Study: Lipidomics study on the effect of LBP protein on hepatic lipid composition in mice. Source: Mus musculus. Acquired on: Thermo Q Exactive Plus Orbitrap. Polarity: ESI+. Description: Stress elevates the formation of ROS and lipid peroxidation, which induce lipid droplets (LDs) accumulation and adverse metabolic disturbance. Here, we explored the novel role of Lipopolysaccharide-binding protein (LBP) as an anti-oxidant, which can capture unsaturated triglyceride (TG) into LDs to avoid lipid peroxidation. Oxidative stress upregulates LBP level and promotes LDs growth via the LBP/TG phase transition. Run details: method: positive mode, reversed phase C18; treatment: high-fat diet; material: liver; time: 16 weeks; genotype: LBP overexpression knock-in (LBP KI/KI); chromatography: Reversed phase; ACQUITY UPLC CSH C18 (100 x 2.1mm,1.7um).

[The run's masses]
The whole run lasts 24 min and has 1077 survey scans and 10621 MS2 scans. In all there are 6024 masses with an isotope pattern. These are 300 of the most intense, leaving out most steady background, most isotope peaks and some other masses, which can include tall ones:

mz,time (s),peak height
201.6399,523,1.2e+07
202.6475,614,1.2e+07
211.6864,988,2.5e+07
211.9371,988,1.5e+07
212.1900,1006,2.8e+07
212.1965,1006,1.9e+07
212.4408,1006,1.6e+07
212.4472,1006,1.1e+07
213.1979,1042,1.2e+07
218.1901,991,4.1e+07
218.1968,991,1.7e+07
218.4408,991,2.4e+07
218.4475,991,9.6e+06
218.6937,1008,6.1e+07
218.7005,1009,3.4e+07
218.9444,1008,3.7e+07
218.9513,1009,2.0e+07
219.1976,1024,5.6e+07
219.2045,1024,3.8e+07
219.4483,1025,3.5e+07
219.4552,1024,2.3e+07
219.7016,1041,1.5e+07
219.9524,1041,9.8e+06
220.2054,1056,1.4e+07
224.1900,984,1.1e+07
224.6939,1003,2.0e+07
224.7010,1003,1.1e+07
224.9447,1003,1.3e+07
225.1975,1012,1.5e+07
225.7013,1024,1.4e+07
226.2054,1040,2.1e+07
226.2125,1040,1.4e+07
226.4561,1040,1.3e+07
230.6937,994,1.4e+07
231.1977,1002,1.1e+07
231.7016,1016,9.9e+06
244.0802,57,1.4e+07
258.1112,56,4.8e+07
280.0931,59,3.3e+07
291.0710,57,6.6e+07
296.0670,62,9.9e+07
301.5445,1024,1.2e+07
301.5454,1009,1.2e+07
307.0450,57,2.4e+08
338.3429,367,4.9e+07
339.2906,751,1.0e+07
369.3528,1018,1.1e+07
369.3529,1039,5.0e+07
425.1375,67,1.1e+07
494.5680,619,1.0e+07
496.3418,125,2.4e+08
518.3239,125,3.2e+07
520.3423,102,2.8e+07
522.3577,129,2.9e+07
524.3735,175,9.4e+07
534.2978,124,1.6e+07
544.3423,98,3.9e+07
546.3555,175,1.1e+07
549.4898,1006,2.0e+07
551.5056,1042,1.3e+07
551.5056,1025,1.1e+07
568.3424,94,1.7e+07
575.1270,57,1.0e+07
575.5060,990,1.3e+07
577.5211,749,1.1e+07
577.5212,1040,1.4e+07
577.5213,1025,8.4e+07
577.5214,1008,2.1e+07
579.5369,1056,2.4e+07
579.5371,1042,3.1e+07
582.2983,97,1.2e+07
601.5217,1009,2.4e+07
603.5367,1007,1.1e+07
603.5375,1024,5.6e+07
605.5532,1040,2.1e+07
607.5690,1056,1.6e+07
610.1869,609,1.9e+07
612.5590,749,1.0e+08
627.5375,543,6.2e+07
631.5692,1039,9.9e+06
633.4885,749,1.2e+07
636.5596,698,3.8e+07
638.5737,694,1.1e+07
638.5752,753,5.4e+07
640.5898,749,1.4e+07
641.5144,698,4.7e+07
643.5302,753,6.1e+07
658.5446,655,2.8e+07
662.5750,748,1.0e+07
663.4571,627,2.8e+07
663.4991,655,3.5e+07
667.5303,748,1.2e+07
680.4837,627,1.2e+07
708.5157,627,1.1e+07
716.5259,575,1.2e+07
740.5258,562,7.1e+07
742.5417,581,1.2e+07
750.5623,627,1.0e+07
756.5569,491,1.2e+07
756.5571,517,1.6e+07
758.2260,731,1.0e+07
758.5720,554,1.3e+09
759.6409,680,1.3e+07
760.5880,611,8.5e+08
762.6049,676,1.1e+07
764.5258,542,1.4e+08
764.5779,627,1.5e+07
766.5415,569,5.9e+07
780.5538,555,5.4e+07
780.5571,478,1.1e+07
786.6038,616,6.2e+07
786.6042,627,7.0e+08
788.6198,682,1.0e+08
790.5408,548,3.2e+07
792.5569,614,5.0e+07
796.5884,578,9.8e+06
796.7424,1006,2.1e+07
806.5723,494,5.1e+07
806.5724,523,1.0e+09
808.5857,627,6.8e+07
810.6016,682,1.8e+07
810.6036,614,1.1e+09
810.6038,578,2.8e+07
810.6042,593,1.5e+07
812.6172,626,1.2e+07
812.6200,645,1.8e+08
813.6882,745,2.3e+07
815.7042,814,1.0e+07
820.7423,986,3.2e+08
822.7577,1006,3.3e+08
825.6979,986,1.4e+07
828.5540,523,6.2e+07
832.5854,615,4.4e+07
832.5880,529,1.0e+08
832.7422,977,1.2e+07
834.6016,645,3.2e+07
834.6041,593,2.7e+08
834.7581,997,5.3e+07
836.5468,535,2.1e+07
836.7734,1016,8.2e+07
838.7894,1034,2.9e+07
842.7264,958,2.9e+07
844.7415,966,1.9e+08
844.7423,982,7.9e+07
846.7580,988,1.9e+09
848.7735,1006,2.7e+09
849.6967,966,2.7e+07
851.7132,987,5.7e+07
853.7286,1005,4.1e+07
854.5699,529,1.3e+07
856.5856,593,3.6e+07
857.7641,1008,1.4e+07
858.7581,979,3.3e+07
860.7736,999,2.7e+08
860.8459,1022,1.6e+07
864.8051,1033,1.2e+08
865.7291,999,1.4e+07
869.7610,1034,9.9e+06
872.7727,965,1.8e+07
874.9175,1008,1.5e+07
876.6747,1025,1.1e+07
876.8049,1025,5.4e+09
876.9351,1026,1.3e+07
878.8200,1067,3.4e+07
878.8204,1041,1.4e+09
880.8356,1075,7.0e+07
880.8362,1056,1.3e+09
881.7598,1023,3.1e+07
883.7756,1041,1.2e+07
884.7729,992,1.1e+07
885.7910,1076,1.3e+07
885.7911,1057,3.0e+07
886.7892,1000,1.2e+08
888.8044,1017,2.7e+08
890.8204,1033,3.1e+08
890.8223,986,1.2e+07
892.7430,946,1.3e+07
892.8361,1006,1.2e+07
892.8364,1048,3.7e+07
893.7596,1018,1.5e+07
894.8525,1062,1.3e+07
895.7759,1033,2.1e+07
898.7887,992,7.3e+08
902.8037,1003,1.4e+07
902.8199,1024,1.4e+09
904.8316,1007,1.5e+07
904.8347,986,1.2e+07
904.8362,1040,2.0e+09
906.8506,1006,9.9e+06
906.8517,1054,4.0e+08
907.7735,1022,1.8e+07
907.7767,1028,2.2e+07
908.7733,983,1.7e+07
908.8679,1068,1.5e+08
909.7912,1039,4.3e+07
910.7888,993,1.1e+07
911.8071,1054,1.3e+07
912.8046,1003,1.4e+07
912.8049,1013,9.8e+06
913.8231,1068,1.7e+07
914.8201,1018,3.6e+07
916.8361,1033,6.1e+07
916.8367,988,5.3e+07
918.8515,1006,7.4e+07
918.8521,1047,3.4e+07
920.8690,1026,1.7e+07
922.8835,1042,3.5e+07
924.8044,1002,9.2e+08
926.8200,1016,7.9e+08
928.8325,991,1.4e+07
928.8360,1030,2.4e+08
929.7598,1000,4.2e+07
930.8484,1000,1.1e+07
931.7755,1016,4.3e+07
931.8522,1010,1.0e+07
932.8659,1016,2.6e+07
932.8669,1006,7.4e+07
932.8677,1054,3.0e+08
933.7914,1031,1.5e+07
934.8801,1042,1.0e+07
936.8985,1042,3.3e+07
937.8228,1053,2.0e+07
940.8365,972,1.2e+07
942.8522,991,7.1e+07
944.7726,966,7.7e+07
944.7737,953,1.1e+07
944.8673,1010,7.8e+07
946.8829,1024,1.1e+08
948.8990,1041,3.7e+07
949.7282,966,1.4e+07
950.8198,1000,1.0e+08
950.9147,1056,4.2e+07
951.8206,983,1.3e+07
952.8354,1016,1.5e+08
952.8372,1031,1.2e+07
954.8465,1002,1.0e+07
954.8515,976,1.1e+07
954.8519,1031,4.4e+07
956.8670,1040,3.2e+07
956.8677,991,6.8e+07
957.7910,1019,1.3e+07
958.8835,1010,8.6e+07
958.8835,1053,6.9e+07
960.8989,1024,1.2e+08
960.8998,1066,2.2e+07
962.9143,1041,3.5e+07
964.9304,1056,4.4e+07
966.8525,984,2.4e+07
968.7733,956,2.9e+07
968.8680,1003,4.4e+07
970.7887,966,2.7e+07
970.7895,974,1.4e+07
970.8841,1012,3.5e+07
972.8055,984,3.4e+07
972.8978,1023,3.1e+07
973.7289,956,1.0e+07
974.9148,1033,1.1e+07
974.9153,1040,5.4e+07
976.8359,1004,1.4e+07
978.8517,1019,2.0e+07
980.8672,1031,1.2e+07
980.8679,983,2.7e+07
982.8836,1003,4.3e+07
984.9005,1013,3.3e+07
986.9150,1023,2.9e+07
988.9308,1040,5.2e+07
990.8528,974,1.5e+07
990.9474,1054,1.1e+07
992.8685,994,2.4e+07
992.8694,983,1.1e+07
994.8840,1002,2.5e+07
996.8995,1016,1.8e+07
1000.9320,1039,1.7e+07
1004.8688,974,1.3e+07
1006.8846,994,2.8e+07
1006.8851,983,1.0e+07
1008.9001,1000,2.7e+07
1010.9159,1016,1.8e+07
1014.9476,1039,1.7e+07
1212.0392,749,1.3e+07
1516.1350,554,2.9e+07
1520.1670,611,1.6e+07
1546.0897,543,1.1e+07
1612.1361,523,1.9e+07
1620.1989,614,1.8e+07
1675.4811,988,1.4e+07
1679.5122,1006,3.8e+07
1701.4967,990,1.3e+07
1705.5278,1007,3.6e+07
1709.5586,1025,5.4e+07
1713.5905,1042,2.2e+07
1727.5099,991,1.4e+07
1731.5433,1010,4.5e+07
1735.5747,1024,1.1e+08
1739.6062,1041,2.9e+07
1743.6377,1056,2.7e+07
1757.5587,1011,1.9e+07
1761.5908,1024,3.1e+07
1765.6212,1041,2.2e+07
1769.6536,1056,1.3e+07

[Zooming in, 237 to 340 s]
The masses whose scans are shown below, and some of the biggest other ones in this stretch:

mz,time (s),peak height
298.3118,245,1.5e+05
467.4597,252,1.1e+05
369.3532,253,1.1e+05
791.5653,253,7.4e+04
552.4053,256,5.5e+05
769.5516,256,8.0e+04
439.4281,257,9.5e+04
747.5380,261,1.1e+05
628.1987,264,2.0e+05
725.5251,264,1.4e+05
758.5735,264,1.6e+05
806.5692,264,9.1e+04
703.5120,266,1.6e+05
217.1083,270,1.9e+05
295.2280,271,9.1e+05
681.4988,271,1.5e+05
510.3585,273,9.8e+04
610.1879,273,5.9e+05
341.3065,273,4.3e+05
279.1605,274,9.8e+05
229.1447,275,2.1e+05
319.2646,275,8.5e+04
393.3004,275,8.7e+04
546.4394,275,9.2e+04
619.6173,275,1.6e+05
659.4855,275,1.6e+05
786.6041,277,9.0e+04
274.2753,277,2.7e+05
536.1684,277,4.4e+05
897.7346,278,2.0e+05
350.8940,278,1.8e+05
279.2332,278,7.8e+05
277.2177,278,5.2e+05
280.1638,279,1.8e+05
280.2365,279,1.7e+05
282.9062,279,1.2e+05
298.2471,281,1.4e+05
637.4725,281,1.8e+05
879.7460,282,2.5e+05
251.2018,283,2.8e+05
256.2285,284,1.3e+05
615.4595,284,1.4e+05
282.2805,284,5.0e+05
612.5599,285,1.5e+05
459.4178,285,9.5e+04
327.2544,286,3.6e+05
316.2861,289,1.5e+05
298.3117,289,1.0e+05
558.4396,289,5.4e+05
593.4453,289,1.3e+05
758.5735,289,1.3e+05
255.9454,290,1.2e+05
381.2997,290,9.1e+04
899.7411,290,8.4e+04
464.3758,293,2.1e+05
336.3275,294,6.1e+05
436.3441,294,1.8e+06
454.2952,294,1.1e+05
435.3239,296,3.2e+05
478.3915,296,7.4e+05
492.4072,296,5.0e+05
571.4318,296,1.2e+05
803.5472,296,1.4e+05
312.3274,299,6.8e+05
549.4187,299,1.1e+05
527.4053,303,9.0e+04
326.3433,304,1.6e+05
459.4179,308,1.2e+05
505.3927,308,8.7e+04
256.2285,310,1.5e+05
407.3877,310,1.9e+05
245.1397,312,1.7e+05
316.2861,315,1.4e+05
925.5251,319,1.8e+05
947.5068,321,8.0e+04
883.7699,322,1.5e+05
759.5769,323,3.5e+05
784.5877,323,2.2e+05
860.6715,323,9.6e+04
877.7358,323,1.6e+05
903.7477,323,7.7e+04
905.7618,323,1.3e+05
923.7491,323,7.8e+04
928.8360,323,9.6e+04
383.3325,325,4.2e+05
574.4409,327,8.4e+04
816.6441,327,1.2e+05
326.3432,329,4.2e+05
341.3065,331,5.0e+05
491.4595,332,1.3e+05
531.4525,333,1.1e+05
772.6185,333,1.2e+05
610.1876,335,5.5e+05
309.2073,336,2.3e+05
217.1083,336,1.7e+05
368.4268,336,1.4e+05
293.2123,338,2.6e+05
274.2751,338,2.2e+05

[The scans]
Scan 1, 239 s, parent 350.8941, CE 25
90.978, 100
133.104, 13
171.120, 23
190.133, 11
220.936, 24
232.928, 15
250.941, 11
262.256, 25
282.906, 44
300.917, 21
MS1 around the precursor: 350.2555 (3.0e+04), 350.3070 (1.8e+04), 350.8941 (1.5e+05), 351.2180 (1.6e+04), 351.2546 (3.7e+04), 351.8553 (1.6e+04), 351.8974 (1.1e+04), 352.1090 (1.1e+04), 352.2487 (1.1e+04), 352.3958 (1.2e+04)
Likely inorganic or metal-containing ion.

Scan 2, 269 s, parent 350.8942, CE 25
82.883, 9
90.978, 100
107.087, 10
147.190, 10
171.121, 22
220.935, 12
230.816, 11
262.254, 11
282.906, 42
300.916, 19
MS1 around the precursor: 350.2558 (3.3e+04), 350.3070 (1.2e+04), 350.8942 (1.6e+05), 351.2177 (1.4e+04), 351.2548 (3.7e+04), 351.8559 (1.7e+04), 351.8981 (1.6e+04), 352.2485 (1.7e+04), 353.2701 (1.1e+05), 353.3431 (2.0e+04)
Likely inorganic or metal-containing ion.

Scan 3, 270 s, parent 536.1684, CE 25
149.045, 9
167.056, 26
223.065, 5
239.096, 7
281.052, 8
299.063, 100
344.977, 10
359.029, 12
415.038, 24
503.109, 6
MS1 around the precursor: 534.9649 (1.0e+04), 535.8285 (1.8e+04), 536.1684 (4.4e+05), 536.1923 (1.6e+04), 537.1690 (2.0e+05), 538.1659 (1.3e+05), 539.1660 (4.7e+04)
Likely siloxane background ion.

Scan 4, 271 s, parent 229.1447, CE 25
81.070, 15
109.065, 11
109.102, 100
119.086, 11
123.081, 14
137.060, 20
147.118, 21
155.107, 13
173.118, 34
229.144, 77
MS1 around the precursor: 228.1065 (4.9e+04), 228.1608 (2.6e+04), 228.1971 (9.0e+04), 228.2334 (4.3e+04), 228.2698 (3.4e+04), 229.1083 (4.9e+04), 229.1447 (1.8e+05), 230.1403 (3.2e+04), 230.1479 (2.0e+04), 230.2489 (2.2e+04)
Fragments with one fitting formula: 109.102 C8H13+, 109.065 C7H9O+, 81.070 C6H9+.

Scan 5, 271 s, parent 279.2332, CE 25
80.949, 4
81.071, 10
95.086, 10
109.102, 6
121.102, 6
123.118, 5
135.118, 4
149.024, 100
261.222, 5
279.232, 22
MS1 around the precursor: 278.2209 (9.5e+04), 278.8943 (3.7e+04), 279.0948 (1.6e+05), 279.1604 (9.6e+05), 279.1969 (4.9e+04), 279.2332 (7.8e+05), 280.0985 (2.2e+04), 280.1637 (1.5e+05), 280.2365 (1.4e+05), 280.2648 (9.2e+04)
The ion is C18H31O2+. Much of the strong signal is not assigned to this ion. The spectrum may be mixed.

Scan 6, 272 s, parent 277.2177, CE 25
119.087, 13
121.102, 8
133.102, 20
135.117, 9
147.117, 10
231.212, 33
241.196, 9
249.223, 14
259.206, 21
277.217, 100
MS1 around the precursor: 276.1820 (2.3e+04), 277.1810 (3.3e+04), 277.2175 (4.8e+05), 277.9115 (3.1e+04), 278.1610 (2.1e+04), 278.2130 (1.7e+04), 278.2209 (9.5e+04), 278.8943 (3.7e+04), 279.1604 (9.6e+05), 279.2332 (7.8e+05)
The ion is C18H29O2+.
Peak formulas, by exact mass:
  277.217 precursor
  249.223 C17H29O+ (loss of CO)
  147.117 C11H15+
  135.117 C10H15+
  133.102 C10H13+
  119.087 C9H11+

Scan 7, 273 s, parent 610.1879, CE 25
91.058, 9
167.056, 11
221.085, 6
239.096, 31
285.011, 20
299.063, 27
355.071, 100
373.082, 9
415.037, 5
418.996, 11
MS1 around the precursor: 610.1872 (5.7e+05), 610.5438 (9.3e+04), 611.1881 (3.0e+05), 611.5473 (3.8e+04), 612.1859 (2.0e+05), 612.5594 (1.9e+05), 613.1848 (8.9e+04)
Likely siloxane background ion.

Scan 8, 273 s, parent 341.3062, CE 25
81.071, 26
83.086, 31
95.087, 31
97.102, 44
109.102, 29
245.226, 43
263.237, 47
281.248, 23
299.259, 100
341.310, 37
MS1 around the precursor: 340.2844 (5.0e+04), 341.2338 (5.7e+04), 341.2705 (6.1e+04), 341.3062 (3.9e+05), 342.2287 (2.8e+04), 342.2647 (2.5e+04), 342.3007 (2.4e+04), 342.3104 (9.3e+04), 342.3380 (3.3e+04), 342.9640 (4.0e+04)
Ion C21H41O3+, likely [M+H]+ of C21H40O3; structure open.
Peak formulas, by exact mass:
  341.310 precursor
  109.102 C8H13+
  97.102 C7H13+
  95.087 C7H11+
  83.086 C6H11+
  81.071 C6H9+

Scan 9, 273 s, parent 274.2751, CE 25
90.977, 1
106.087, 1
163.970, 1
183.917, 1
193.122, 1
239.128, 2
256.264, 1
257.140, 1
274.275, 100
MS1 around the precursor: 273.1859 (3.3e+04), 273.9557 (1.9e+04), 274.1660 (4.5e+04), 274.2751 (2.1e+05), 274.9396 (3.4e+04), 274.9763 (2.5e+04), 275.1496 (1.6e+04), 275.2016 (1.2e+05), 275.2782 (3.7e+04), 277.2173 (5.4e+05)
Tentative composition C16H36NO2+.

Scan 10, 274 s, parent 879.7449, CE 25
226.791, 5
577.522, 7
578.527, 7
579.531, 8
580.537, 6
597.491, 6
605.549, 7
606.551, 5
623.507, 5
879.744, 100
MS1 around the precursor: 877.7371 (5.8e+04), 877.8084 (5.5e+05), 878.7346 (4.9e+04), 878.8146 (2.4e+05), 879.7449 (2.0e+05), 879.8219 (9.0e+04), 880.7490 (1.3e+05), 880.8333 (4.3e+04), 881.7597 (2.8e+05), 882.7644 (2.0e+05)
Tentative composition C55H100NaO6+. This scan alone may not settle the call.

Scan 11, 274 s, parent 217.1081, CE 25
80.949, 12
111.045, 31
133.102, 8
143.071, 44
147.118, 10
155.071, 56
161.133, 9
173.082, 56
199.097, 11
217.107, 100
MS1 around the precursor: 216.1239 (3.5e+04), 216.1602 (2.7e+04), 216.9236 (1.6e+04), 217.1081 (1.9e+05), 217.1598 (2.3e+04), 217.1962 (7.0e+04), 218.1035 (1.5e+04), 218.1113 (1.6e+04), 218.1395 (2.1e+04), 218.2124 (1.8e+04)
Precursor loses H2O to 199.097. Fragments with one fitting formula: 147.118 C11H15+, 111.045 C6H7O2+.

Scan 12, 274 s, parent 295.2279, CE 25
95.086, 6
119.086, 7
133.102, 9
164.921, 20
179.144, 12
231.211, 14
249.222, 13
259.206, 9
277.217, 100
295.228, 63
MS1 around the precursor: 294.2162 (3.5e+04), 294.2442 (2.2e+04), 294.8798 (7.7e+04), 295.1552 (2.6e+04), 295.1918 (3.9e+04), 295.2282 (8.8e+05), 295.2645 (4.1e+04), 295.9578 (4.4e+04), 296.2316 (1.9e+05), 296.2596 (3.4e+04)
The ion is C18H31O3+.

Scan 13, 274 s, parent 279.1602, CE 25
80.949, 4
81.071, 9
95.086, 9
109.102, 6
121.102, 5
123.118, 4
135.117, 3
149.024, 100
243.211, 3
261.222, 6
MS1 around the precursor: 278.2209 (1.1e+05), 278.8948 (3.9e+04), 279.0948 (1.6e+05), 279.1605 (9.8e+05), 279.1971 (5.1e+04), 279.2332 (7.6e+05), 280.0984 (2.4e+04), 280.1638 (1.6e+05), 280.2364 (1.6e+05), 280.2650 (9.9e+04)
Ion C16H23O4+, likely [M+H]+ of C16H22O4; structure open. Likely class: Benzene and substituted derivatives. The spectrum may be mixed.
Peak formulas, by exact mass:
  149.024 C8H5O3+
  109.102 C8H13+
  95.086 C7H11+
  81.071 C6H9+

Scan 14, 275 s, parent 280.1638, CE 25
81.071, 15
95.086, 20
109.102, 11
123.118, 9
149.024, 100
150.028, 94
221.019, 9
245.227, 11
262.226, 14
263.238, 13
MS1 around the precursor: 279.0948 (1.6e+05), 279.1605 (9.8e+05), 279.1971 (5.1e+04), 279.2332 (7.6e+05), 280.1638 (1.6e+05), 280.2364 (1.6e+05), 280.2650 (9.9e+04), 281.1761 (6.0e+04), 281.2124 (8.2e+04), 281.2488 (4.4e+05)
[M+H]+ of C16H22O4; a weak lead is 1-O-butyl 2-O-tert-butyl benzene-1,2-dicarboxylate, CCCCOC(=O)c1ccccc1C(=O)OC(C)(C)C or something close to it. Likely class: Benzene and substituted derivatives. What was isolated is the M+1 isotope of that ion. The spectrum may be mixed.

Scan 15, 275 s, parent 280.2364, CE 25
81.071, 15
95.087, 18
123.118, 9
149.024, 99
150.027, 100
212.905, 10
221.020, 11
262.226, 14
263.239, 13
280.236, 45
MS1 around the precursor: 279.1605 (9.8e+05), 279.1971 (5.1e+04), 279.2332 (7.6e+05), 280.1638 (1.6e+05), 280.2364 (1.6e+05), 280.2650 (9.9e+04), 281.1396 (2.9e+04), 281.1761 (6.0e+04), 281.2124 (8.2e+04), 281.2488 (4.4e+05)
The ion is C18H31O2+. What was isolated is the M+1 isotope of that ion. The spectrum may be mixed.

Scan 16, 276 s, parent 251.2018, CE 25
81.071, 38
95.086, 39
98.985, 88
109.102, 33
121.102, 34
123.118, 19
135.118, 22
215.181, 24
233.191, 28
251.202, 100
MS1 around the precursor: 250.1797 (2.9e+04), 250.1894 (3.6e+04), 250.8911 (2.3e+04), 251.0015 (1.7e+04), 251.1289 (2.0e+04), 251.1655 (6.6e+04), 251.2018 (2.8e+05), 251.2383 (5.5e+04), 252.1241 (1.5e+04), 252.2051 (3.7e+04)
The ion is C16H27O2+.
Peak formulas, by exact mass:
  251.202 precursor
  233.191 C16H25O+ (loss of H2O)
  215.181 C16H23+ (loss of 2 H2O)
  135.118 C10H15+
  123.118 C9H15+
  109.102 C8H13+
  95.086 C7H11+
  81.071 C6H9+

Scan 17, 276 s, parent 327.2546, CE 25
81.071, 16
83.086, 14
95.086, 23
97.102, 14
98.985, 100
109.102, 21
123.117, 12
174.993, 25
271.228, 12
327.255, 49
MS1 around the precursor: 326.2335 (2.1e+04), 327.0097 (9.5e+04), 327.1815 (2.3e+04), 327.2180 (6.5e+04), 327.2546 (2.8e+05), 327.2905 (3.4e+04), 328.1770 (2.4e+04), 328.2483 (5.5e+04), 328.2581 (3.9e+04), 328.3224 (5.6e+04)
The ion is C19H35O4+. This scan alone may not settle the call.

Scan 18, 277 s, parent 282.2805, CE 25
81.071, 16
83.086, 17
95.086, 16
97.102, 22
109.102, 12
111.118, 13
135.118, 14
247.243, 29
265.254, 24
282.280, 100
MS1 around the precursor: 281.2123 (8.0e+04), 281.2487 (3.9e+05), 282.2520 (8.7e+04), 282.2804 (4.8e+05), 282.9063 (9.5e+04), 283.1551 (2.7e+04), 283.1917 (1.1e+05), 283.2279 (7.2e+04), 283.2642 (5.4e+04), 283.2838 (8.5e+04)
The ion is C18H36NO+. Likely class: Fatty Acyls.
Peak formulas, by exact mass:
  282.280 precursor
  265.254 C18H33O+ (loss of NH3)
  135.118 C10H15+
  111.118 C8H15+
  109.102 C8H13+
  97.102 C7H13+
  95.086 C7H11+
  83.086 C6H11+
  81.071 C6H9+

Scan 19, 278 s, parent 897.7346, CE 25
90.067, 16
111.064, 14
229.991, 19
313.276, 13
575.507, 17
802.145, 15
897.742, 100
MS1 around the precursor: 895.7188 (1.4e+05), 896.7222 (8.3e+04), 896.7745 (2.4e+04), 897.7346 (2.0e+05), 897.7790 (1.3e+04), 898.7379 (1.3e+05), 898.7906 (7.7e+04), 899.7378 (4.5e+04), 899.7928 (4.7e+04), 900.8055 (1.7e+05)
Tentative composition C55H102KO6+. This ion alone may not settle the call.

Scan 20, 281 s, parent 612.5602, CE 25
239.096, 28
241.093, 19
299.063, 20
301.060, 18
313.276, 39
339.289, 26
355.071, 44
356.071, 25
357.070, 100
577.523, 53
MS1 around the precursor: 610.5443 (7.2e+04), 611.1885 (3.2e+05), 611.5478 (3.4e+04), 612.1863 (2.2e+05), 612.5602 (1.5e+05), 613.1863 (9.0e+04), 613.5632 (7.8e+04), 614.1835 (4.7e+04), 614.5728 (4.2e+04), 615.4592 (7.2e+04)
The ion is C37H74NO5+. Much of the strong signal is not assigned to this ion. The spectrum may be mixed.

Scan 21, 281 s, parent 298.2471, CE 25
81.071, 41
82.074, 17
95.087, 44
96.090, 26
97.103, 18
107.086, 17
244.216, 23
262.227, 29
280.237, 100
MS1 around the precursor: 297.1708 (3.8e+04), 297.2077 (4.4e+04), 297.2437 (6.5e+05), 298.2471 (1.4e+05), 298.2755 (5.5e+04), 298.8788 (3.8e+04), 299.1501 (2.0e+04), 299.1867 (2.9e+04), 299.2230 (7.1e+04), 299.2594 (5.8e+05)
The ion is C18H33O3+. What was isolated is the M+1 isotope of that ion.

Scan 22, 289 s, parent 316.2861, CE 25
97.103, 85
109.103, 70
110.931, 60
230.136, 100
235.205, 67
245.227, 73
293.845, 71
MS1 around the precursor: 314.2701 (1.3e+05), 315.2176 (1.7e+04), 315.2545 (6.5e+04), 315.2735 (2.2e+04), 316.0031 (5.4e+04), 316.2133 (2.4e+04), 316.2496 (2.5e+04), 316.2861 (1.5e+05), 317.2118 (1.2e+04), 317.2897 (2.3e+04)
Tentative composition C18H38NO3+.

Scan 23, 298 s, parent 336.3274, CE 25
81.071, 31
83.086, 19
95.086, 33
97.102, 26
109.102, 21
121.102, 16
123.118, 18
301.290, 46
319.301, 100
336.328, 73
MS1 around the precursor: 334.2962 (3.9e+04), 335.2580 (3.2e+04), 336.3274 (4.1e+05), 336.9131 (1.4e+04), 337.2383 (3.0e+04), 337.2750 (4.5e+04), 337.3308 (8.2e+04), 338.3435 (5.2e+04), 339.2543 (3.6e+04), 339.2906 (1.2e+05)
The ion is C22H42NO+.
Peak formulas, by exact mass:
  336.328 precursor
  319.301 C22H39O+ (loss of NH3)
  123.118 C9H15+
  109.102 C8H13+
  97.102 C7H13+
  95.086 C7H11+
  83.086 C6H11+
  81.071 C6H9+

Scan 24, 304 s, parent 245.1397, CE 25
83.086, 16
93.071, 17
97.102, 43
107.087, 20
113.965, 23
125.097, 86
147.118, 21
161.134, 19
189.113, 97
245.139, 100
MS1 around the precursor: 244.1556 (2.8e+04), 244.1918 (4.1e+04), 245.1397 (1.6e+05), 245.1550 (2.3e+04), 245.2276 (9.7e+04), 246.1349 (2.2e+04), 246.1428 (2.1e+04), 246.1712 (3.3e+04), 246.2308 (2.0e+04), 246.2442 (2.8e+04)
The ion is C12H21O5+.
Peak formulas, by exact mass:
  245.139 precursor
  189.113 C9H17O4+ (loss of C3H4O)
  147.118 C11H15+
  125.097 C8H13O+
  107.087 C8H11+
  97.102 C7H13+
  93.071 C7H9+
  83.086 C6H11+

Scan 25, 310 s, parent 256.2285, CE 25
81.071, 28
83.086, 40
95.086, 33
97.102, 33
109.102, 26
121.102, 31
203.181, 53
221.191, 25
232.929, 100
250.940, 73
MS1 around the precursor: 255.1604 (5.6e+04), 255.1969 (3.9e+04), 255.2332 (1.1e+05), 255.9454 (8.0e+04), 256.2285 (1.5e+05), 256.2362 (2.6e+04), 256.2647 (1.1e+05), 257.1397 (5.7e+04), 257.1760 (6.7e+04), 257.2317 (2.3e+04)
Ion C15H30NO2+, likely [M+NH4]+ of C15H26O2; structure open. The spectrum may be mixed.
Peak formulas, by exact mass:
  221.191 C15H25O+ (loss of H2O + NH3)
  203.181 C15H23+ (loss of 2 H2O + NH3)
  109.102 C8H13+
  97.102 C7H13+
  95.086 C7H11+
  83.086 C6H11+
  81.071 C6H9+

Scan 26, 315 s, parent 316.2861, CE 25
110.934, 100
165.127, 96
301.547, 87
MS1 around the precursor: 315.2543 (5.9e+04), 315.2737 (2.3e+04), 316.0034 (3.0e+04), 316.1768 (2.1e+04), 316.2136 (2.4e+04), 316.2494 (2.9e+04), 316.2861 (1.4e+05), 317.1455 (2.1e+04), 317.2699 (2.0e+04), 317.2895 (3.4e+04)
The ion is C18H38NO3+. This ion alone may not settle the call.

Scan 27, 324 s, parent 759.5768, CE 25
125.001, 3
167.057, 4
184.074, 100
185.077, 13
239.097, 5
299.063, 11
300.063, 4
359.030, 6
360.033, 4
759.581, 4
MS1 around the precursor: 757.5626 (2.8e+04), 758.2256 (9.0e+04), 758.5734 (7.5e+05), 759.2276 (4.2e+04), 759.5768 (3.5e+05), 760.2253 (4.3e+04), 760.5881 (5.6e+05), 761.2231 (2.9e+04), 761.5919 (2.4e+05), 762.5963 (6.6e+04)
Likely the lipid PC 34:2 (C42H80NO8P, [M+H]+). What was isolated is the M+1 isotope of that ion.

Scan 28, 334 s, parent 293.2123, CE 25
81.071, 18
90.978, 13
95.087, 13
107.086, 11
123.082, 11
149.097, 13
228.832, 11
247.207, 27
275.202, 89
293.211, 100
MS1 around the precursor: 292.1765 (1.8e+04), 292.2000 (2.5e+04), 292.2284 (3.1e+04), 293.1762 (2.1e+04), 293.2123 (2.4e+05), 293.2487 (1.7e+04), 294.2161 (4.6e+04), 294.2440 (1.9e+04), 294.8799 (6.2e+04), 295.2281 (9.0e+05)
Precursor loses H2O to 275.202, CH2O2 to 247.207. Fragments with one fitting formula: 123.082 C8H11O+, 107.086 C8H11+, 95.087 C7H11+, 81.071 C6H9+.

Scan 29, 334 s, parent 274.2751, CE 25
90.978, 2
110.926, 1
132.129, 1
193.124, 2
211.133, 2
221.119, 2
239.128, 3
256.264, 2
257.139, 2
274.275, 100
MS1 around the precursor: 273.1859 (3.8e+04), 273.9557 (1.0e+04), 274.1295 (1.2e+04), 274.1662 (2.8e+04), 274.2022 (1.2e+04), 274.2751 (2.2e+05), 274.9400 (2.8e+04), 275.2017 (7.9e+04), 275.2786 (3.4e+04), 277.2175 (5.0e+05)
The ion is C16H36NO2+. This scan alone may not settle the call.

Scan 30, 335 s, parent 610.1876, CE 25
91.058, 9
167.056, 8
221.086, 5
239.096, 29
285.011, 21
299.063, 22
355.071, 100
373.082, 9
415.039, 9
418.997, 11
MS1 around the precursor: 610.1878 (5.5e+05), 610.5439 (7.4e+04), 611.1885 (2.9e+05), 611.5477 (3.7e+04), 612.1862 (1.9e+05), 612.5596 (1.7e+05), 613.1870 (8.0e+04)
Likely siloxane background ion.

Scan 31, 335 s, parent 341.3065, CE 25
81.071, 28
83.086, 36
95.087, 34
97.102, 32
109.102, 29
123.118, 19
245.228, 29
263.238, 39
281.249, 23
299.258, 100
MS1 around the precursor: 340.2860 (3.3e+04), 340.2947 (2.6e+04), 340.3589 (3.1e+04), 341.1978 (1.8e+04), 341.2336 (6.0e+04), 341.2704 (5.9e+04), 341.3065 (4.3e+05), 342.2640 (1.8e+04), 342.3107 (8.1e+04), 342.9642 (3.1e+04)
Ion C21H41O3+, likely [M+H]+ of C21H40O3; structure open.
Peak formulas, by exact mass:
  245.228 C18H29+
  123.118 C9H15+
  109.102 C8H13+
  97.102 C7H13+
  95.087 C7H11+
  83.086 C6H11+
  81.071 C6H9+

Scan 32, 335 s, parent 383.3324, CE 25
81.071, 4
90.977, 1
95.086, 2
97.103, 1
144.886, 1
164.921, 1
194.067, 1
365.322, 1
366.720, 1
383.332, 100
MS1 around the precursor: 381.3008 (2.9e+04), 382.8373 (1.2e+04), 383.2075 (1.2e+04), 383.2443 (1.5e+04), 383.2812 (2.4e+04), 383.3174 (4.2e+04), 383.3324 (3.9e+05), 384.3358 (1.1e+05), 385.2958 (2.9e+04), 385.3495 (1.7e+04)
Tentative composition C27H43O+.
Candidates for C27H42O [M+H]+, with the chance of each:
  3,5-cholestadien-7-one, CC(C)CCCC(C)C1CCC2C3C(=O)C=C4C=CCCC4(C)C3CCC12C 0.29
  CC(C)CCCC(C)C1CCC2C3C(C=O)=C4C=CCCC4(C)C3CCC12C 0.06
  CC(C)C=C1C(=O)C(C)C2CCC3C4CCC5CCCCC5(C)C4CC1C23C 0.05
  none of these 0.60
Peak formulas, by exact mass:
  383.332 precursor
  365.322 C27H41+ (loss of H2O)
  97.103 C7H13+
  95.086 C7H11+
  81.071 C6H9+

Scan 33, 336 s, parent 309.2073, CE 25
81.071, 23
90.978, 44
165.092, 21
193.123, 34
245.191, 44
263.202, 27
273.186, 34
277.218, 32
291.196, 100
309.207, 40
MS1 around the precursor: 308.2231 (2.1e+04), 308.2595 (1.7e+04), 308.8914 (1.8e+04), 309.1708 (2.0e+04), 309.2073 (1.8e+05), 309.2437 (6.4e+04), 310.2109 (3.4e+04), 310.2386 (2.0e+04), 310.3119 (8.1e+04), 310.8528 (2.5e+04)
The ion is C18H29O4+.

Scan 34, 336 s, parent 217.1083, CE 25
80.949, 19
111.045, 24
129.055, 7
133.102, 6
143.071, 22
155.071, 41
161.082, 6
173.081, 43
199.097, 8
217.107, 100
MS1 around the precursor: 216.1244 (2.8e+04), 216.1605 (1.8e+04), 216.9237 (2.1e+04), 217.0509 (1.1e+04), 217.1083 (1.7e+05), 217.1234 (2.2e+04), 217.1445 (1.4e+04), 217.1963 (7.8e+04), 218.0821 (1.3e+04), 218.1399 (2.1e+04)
Fragments with one fitting formula: 129.055 C6H9O3+, 111.045 C6H7O2+.

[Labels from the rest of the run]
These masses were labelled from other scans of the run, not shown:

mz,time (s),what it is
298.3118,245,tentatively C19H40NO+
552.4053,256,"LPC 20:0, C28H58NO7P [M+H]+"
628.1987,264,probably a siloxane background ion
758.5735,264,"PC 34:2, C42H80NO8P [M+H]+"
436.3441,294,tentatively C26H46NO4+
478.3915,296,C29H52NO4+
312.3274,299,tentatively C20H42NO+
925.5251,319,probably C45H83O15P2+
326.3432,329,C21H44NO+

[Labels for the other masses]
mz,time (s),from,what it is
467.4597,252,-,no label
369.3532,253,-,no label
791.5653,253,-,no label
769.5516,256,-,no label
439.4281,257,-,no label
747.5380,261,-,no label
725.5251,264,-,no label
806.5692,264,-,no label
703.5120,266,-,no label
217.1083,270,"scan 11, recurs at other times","no label (perhaps background, or a peak's tail)"
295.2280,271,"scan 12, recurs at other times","probably C18H31O3+ (perhaps background, or a peak's tail)"
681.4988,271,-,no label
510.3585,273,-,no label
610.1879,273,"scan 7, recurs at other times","probably a siloxane background ion (perhaps background, or a peak's tail)"
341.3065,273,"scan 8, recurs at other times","probably C21H40O3 [M+H]+ (perhaps background, or a peak's tail)"
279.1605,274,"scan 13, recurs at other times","probably C16H22O4 [M+H]+ (the spectrum may be mixed) (perhaps background, or a peak's tail)"
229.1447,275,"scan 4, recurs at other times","no label (perhaps background, or a peak's tail)"
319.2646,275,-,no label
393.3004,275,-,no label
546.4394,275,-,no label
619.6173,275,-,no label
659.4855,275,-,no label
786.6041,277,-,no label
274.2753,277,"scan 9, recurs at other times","tentatively C16H36NO2+ (perhaps background, or a peak's tail)"
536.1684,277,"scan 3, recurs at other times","probably a siloxane background ion (perhaps background, or a peak's tail)"
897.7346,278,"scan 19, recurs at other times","tentatively C55H102KO6+ (perhaps background, or a peak's tail)"
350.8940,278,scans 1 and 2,probably an inorganic or metal-containing ion
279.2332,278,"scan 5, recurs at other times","probably C18H31O2+ (the spectrum may be mixed) (perhaps background, or a peak's tail)"
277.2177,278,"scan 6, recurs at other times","C18H29O2+ (perhaps background, or a peak's tail)"
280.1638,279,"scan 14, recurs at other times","perhaps an isotope peak of C16H23O4+ (perhaps background, or a peak's tail)"
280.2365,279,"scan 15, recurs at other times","perhaps an isotope peak of C18H31O2+ (perhaps background, or a peak's tail)"
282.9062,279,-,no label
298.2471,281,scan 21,perhaps an isotope peak of C18H33O3+
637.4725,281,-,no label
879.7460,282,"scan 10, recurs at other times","tentatively C55H100NaO6+ (perhaps background, or a peak's tail)"
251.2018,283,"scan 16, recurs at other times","C16H27O2+ (perhaps background, or a peak's tail)"
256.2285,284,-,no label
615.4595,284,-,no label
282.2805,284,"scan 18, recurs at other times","C18H36NO+ (perhaps background, or a peak's tail)"
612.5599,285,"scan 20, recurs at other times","probably C37H74NO5+ (the spectrum may be mixed) (perhaps background, or a peak's tail)"
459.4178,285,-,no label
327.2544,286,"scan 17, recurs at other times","probably C19H35O4+ (perhaps background, or a peak's tail)"
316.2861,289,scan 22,tentatively C18H38NO3+
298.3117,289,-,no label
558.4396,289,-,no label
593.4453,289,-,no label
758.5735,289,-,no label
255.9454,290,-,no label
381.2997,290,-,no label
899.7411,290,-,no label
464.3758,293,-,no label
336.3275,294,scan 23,C22H42NO+
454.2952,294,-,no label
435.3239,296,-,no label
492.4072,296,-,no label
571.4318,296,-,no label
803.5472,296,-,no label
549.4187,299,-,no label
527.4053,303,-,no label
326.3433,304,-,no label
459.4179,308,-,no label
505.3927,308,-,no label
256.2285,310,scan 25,probably C15H26O2 [M+NH4]+ (the spectrum may be mixed)
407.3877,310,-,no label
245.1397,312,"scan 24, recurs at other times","C12H21O5+ (perhaps background, or a peak's tail)"
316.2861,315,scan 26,probably C18H38NO3+
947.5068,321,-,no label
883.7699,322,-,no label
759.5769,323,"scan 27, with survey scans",probably an isotope peak of 758.5735
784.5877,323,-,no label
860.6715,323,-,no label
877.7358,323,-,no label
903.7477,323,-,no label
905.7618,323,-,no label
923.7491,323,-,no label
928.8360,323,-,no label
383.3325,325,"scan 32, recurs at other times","tentatively C27H43O+ (perhaps background, or a peak's tail)"
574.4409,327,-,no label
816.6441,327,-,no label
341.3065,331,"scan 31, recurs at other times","probably C21H40O3 [M+H]+ (perhaps background, or a peak's tail)"
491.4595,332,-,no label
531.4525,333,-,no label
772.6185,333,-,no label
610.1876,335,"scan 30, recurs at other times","probably a siloxane background ion (perhaps background, or a peak's tail)"
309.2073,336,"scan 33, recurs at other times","probably C18H29O4+ (perhaps background, or a peak's tail)"
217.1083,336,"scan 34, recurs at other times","no label (perhaps background, or a peak's tail)"
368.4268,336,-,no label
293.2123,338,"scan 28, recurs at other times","no label (perhaps background, or a peak's tail)"
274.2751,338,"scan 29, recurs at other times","probably C16H36NO2+ (perhaps background, or a peak's tail)"